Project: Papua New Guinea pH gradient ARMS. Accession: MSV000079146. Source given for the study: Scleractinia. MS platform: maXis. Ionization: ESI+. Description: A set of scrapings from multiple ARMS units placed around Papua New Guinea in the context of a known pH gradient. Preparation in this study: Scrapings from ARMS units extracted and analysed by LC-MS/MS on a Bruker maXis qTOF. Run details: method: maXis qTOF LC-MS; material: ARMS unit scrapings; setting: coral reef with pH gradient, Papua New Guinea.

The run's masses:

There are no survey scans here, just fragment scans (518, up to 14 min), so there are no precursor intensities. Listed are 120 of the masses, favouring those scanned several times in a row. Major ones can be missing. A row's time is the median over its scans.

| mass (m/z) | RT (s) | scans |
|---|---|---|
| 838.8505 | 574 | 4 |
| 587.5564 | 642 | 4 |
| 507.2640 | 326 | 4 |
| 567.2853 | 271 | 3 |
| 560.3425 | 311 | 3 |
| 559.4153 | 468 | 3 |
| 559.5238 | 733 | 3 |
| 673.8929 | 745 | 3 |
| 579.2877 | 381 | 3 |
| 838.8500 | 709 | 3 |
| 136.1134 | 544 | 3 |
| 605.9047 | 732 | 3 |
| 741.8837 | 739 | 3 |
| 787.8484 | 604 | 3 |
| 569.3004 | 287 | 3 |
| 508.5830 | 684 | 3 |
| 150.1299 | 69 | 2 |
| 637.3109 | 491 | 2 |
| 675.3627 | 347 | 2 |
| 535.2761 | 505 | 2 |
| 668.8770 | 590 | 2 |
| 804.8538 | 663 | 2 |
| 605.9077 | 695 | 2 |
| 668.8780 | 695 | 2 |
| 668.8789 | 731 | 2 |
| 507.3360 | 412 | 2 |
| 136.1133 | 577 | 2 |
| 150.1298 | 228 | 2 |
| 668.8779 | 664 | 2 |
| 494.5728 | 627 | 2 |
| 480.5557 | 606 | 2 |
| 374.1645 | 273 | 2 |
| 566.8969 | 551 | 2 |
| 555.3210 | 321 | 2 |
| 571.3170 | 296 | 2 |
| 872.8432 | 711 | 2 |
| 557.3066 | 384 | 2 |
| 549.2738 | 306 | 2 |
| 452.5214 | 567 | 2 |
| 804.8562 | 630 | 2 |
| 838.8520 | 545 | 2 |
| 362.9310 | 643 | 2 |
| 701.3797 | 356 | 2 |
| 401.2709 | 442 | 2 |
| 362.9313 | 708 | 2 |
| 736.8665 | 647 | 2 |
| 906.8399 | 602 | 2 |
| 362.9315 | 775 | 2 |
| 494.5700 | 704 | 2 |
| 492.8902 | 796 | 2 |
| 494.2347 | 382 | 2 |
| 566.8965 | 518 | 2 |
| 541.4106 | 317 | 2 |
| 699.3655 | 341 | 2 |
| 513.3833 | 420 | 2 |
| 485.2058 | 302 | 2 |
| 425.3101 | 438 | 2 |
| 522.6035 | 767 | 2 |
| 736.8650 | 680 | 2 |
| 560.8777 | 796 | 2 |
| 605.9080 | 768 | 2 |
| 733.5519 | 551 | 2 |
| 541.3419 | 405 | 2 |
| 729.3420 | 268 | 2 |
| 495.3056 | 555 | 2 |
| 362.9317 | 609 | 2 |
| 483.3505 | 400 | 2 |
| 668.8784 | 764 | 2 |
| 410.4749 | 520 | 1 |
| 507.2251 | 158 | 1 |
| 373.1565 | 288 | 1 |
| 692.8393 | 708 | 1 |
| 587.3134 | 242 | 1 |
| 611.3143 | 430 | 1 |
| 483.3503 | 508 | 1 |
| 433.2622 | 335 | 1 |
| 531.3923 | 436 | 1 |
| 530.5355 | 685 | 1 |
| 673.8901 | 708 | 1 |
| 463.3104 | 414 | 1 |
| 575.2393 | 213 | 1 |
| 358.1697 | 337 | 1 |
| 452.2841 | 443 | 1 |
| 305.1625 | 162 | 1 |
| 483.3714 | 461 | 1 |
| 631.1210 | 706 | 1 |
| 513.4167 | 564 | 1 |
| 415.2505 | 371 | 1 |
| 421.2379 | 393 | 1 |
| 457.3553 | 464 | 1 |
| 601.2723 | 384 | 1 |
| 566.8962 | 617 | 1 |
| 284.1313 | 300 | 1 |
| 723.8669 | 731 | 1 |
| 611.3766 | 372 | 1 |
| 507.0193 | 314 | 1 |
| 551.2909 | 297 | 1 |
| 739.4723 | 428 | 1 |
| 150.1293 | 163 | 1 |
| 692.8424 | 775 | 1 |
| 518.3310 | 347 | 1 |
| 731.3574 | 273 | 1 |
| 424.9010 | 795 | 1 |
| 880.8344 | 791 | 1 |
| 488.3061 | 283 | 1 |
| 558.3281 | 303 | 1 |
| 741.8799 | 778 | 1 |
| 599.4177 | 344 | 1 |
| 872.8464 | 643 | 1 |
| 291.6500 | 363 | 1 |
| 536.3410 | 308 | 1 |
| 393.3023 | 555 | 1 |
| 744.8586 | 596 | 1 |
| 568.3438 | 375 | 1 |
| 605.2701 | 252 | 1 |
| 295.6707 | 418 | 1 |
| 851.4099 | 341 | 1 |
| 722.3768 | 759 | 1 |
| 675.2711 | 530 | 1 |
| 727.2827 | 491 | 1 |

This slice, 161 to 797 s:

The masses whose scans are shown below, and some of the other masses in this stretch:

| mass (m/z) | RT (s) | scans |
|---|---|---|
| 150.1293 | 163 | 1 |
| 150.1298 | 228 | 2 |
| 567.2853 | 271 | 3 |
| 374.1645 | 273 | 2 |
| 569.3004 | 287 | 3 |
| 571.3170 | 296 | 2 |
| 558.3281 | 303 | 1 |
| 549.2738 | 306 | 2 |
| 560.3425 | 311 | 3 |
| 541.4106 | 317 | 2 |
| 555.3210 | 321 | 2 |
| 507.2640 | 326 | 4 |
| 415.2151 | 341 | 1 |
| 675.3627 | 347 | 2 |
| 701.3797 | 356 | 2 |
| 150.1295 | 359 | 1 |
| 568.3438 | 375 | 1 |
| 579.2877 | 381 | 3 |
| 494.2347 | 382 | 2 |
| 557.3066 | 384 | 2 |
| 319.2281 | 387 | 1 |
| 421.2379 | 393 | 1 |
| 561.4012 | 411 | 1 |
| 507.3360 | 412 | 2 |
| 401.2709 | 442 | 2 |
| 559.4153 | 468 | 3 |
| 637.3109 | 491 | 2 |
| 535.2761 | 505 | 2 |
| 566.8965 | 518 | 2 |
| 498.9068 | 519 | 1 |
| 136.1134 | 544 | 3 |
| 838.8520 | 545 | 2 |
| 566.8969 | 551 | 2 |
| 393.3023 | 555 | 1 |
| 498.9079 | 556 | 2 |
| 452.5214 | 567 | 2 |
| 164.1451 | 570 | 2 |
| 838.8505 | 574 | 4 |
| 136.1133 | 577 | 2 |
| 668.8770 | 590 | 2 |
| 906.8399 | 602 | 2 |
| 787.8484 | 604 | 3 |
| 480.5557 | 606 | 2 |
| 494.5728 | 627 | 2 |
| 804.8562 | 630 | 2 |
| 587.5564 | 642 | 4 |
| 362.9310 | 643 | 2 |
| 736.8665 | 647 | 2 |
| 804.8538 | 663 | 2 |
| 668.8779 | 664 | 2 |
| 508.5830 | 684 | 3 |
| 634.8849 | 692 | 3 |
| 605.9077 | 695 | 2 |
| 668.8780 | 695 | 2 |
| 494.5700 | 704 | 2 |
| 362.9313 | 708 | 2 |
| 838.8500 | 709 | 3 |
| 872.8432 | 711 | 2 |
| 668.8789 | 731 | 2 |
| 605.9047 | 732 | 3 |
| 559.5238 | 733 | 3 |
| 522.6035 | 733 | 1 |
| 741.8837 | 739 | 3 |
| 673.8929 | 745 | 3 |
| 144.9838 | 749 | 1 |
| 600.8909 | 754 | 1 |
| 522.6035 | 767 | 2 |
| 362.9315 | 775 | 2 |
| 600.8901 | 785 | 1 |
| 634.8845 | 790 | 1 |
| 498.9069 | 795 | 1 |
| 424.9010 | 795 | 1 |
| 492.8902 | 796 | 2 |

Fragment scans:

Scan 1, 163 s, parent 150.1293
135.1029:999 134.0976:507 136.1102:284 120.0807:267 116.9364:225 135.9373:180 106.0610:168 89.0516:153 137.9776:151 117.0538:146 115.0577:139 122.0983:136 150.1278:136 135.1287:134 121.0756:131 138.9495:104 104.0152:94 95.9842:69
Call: Ion formula probably C10H16N+.
Peaks:
  120.0807 C8H10N+ (loss of C2H6)
  134.0976 C9H12N+ (loss of CH4)
  136.1102 C9H14N+ (loss of CH2)
  150.1278 C10H16N+ precursor

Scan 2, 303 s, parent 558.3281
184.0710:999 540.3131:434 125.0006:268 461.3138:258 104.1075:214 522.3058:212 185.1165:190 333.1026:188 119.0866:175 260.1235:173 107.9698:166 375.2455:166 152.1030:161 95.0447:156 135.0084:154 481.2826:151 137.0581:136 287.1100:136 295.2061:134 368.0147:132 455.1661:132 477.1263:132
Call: Tentatively CCCCCCCCCCCCCCCC(=O)Nc1cc([N+](=O)[O-])ccc1OP(=O)(O)OCC[N+](C)(C)C or a related isomer (C27H49N3O7P, [M]+).
Peaks:
  104.1075 C5H14NO+
  119.0866 C9H11+
  125.0006 C2H6O4P+
  152.1030 C4H14N3O3+
  185.1165 C10H17O3+
  295.2061 C21H27O+
  461.3138 C23H46N2O5P+ (loss of C4H3NO2)
  481.2826 C25H42N2O5P+ (loss of C2H7NO2)
  522.3058 C27H45N3O5P+ (loss of 2 H2O)
  540.3131 C27H47N3O6P+ (loss of H2O)

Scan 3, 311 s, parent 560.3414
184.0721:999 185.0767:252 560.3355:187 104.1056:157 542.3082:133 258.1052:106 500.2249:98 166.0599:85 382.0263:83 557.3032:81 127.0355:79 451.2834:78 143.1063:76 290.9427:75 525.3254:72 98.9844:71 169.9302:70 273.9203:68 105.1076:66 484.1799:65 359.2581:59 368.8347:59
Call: Ion C28H51NO8P+, likely [M+H]+ of C28H50NO8P; structure open. Class: Glycerophospholipids. A better scan would help confirm this.
Peaks:
  98.9844 H4O4P+
  104.1056 C5H14NO+
  143.1063 C8H15O2+
  184.0721 C5H15NO4P+
  359.2581 C23H35O3+
  451.2834 C22H44O7P+ (loss of C6H7NO)
  560.3355 C28H51NO8P+ precursor

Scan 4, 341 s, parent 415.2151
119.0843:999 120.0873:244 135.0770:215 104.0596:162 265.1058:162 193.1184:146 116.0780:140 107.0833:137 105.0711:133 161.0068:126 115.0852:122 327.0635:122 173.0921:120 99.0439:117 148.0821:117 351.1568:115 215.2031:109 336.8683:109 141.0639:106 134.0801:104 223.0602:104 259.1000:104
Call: Ion formula probably C24H31O6+. Much of the strong signal is not assigned to this ion.

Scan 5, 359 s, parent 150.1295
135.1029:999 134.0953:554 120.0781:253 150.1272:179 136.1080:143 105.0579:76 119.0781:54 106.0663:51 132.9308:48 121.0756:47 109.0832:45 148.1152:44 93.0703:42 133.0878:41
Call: Ion formula probably C10H16N+. A better scan would help confirm this.
Peaks:
  93.0703 C7H9+ (loss of C3H7N)
  106.0663 C7H8N+ (loss of C3H8)
  134.0953 C9H12N+ (loss of CH4)
  150.1272 C10H16N+ precursor

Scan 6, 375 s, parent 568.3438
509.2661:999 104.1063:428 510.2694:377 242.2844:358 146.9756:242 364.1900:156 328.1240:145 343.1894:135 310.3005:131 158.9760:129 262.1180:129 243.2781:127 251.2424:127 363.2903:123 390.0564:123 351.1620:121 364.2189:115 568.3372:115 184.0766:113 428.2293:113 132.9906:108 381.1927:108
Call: Ion formula probably C28H52NNaO7P+. Class: Glycerophospholipids. A better scan would help confirm this.
Peaks:
  104.1063 C5H14NO+
  184.0766 C12H10NO+
  242.2844 C16H36N+
  328.1240 C13H24NNaO5P+
  363.2903 C23H39O3+
  364.1900 C16H31NO6P+
  364.2189 C15H36NNaO5P+
  509.2661 C25H43NaO7P+ (loss of C3H9N)
  568.3372 C28H52NNaO7P+ precursor

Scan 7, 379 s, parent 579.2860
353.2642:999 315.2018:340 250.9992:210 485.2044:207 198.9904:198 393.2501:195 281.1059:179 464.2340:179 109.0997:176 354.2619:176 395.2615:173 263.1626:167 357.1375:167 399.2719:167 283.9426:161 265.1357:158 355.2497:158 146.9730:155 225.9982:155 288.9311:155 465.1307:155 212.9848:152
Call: Tentatively the lipid SQMG 16:0 (C25H48O11S, [M+Na]+). A better scan would help confirm this.
Peaks:
  198.9904 C4H7O7S+
  281.1059 C11H21O6S+
  355.2497 C20H35O5+
  357.1375 C13H25O11+
  393.2501 C19H37O8+ (loss of C6H11NaO3S)

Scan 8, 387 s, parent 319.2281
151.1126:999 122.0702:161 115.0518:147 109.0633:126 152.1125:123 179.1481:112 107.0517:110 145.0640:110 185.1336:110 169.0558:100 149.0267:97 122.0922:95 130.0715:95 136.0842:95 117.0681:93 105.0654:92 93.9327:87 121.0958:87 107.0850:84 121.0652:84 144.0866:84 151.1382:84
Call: Ion formula probably C20H31O3+.
Peaks:
  107.0850 C8H11+
  109.0633 C7H9O+
  117.0681 C9H9+
  121.0652 C8H9O+ (loss of C12H22O2)
  145.0640 C10H9O+ (loss of C10H22O2)
  151.1126 C10H15O+ (loss of C10H16O2)
  185.1336 C14H17+ (loss of C6H14O3)

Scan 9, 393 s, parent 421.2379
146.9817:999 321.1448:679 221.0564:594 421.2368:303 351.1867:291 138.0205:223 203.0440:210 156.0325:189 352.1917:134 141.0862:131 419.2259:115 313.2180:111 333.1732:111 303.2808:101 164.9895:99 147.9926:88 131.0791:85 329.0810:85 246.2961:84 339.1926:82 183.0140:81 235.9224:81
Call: Tentatively Tri(butoxyethyl)phosphate, CCCCOCCOP(=O)(OCCOCCCC)OCCOCCCC (C18H39O7P, [M+Na]+).
Peaks:
  146.9817 C2H5NaO4P+
  321.1448 C12H27NaO6P+ (loss of C6H12O)
  339.1926 C15H32O6P+ (loss of C3H7NaO)
  351.1867 C14H33NaO6P+ (loss of C4H6O)
Structure candidates for C18H39O7P [M+Na]+, most likely first:
  Tri(butoxyethyl)phosphate, CCCCOCCOP(=O)(OCCOCCCC)OCCOCCCC, p=57%
  something else, p=43%

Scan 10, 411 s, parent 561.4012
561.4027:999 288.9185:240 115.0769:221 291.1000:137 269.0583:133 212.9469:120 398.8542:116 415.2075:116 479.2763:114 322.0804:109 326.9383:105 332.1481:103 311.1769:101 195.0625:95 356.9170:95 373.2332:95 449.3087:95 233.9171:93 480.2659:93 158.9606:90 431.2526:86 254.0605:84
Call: Ion formula probably C27H59N2NaO6P+. Another ion of the same compound would help confirm this.

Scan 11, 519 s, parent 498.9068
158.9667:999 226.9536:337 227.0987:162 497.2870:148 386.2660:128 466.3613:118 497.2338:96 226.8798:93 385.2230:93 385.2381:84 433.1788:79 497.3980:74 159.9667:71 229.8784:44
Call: Likely inorganic or metal-containing ion. A better scan would help confirm this.

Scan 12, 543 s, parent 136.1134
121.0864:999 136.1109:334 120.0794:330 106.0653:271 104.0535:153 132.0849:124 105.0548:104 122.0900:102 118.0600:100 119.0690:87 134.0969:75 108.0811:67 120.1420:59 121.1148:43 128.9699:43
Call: Composition C9H14N+; not identified further. Class: Pyridines and derivatives. A better scan would help confirm this.
Peaks:
  106.0653 C7H8N+ (loss of C2H6)
  108.0811 C7H10N+ (loss of C2H4)
  120.0794 C8H10N+ (loss of CH4)
  136.1109 C9H14N+ precursor

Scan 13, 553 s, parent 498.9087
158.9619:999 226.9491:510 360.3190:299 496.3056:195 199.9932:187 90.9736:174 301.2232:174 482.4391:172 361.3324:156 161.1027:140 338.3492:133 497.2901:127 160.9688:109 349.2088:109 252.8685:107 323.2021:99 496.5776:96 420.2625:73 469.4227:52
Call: Likely inorganic or metal-containing ion. A better scan would help confirm this.

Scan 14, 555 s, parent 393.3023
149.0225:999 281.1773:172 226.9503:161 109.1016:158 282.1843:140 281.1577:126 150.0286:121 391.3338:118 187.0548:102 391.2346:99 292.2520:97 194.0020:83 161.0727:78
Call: Composition C22H42NaO4+; not identified further. A better scan would help confirm this.

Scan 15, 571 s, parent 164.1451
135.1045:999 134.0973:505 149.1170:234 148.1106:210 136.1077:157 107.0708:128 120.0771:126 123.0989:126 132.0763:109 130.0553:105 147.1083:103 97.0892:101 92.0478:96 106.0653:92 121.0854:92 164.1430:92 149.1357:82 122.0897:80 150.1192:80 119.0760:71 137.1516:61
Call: Ion formula probably C11H18N+. A better scan would help confirm this.
Peaks:
  92.0478 C6H6N+ (loss of C5H12)
  106.0653 C7H8N+ (loss of C4H10)
  134.0973 C9H12N+ (loss of C2H6)
  148.1106 C10H14N+ (loss of CH4)
  164.1430 C11H18N+ precursor

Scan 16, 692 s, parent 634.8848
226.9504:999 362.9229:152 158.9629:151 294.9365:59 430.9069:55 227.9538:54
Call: Likely inorganic or metal-containing ion.

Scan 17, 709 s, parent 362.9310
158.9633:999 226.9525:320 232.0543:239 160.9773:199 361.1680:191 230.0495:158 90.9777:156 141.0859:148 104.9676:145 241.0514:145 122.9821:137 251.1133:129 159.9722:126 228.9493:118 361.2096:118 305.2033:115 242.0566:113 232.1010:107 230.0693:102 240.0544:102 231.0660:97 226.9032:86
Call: Likely inorganic or metal-containing ion. A better scan would help confirm this.

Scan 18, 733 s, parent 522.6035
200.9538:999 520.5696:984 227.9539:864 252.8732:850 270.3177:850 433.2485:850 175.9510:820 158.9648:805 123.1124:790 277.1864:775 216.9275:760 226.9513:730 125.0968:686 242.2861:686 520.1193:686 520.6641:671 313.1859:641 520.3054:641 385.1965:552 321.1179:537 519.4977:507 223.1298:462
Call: Ion formula probably C36H76N+. A better scan would help confirm this.

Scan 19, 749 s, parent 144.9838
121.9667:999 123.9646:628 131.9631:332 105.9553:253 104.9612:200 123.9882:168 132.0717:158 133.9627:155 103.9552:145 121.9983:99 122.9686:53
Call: Ion formula probably C5H2N2NaS+. This spectrum alone may not be enough to confirm it. Much of the strong signal is not assigned to this ion.

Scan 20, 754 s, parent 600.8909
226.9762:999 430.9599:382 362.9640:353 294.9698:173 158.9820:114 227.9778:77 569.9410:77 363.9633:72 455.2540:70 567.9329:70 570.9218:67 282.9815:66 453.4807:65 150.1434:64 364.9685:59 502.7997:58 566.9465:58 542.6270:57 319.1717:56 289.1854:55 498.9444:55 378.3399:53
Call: Likely inorganic or metal-containing ion. A better scan would help confirm this.

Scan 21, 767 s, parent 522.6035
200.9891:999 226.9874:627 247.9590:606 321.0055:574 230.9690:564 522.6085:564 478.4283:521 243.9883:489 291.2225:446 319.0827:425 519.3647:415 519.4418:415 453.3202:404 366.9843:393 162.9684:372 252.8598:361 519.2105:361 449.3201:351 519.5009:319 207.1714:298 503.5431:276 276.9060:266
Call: Ion formula probably C36H76N+. A better scan would help confirm this.

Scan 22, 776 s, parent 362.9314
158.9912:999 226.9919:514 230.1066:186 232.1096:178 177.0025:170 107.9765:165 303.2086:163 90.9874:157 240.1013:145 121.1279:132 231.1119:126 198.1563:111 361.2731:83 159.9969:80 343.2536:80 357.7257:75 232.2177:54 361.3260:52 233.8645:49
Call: Likely inorganic or metal-containing ion. A better scan would help confirm this.

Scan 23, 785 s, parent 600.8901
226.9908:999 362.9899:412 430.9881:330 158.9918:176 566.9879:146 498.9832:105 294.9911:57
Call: Likely inorganic or metal-containing ion. A better scan would help confirm this.

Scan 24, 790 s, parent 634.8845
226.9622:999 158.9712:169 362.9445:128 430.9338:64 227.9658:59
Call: Likely inorganic or metal-containing ion. A better scan would help confirm this.

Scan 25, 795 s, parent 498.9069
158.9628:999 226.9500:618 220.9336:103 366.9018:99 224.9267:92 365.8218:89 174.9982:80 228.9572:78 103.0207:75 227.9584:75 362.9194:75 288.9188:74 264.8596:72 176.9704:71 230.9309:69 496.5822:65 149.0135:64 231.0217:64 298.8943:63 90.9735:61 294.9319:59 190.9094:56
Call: Likely inorganic or metal-containing ion. A better scan would help confirm this.

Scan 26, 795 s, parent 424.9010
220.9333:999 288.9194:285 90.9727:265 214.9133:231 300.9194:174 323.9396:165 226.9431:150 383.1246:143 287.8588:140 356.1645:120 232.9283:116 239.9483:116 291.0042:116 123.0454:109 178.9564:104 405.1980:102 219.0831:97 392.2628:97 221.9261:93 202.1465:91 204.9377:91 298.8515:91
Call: Likely inorganic or metal-containing ion. A better scan would help confirm this.

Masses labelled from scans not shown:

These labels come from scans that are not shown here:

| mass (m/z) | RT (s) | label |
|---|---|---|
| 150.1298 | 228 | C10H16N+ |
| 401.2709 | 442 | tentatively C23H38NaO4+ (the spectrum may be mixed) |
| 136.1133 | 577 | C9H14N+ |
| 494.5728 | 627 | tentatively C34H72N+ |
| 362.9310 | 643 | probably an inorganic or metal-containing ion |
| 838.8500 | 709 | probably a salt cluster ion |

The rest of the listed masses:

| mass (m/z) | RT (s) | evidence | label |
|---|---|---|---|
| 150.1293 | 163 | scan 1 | tentatively C10H16N+ |
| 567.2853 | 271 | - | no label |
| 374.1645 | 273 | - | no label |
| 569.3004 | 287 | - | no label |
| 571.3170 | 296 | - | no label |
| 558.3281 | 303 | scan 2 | tentatively CCCCCCCCCCCCCCCC(=O)Nc1cc([N+](=O)[O-])ccc1OP(=O)(O)OCC[N+](C)(C)C or an isomer, C27H49N3O7P [M]+ |
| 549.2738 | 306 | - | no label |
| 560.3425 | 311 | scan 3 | probably C28H50NO8P [M+H]+ |
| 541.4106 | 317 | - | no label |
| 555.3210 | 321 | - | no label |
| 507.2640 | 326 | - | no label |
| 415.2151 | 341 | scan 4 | tentatively C24H31O6+ (the spectrum may be mixed) |
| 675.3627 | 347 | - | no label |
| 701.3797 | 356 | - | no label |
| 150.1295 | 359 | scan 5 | tentatively C10H16N+ |
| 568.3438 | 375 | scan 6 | tentatively C28H52NNaO7P+ |
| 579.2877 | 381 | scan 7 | tentatively SQMG 16:0, C25H48O11S [M+Na]+ |
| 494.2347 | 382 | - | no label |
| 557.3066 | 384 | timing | probably [M+H]+ of the molecule that gives 579.2877 (tentatively SQMG 16:0) |
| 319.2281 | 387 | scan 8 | tentatively C20H31O3+ |
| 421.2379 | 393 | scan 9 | tentatively Tri(butoxyethyl)phosphate, C18H39O7P [M+Na]+, usually a lab contaminant |
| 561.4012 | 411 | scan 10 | tentatively C27H59N2NaO6P+ |
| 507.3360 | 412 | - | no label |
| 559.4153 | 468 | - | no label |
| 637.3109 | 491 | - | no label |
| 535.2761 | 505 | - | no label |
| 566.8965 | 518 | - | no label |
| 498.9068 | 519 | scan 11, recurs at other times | probably an inorganic or metal-containing ion (perhaps background, or a peak's tail) |
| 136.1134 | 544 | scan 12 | probably C9H14N+ |
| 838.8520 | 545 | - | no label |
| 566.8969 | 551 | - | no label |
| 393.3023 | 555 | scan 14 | probably C22H42NaO4+ |
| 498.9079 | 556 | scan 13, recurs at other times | probably an inorganic or metal-containing ion (perhaps background, or a peak's tail) |
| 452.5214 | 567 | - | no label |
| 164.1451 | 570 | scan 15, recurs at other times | tentatively C11H18N+ (perhaps background, or a peak's tail) |
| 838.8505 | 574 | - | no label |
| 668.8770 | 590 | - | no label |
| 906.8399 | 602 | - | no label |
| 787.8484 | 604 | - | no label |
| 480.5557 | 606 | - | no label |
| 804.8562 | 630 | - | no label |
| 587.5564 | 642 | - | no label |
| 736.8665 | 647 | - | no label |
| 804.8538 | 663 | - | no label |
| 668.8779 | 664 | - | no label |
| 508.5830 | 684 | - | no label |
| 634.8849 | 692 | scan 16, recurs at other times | probably an inorganic or metal-containing ion (perhaps background, or a peak's tail) |
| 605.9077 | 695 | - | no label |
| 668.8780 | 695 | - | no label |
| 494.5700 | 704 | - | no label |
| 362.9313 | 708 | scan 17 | probably an inorganic or metal-containing ion |
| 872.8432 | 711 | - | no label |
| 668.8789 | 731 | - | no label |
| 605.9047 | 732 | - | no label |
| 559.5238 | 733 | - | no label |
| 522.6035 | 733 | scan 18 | tentatively C36H76N+ |
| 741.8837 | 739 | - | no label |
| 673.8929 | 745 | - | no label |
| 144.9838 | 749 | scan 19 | tentatively C5H2N2NaS+ (the spectrum may be mixed) |
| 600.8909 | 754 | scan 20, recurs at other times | probably an inorganic or metal-containing ion (perhaps background, or a peak's tail) |
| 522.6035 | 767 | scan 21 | tentatively C36H76N+ |
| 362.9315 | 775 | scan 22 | probably an inorganic or metal-containing ion |
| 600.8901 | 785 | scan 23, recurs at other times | probably an inorganic or metal-containing ion (perhaps background, or a peak's tail) |
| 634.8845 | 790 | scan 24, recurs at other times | probably an inorganic or metal-containing ion (perhaps background, or a peak's tail) |
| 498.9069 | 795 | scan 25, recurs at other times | probably an inorganic or metal-containing ion (perhaps background, or a peak's tail) |
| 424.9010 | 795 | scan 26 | probably an inorganic or metal-containing ion |
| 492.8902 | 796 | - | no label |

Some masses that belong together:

- At 381 s, 2 masses probably come from one molecule, tentatively SQMG 16:0 (C25H48O11S): 579.2877 [M+Na]+ and 557.3066 [M+H]+.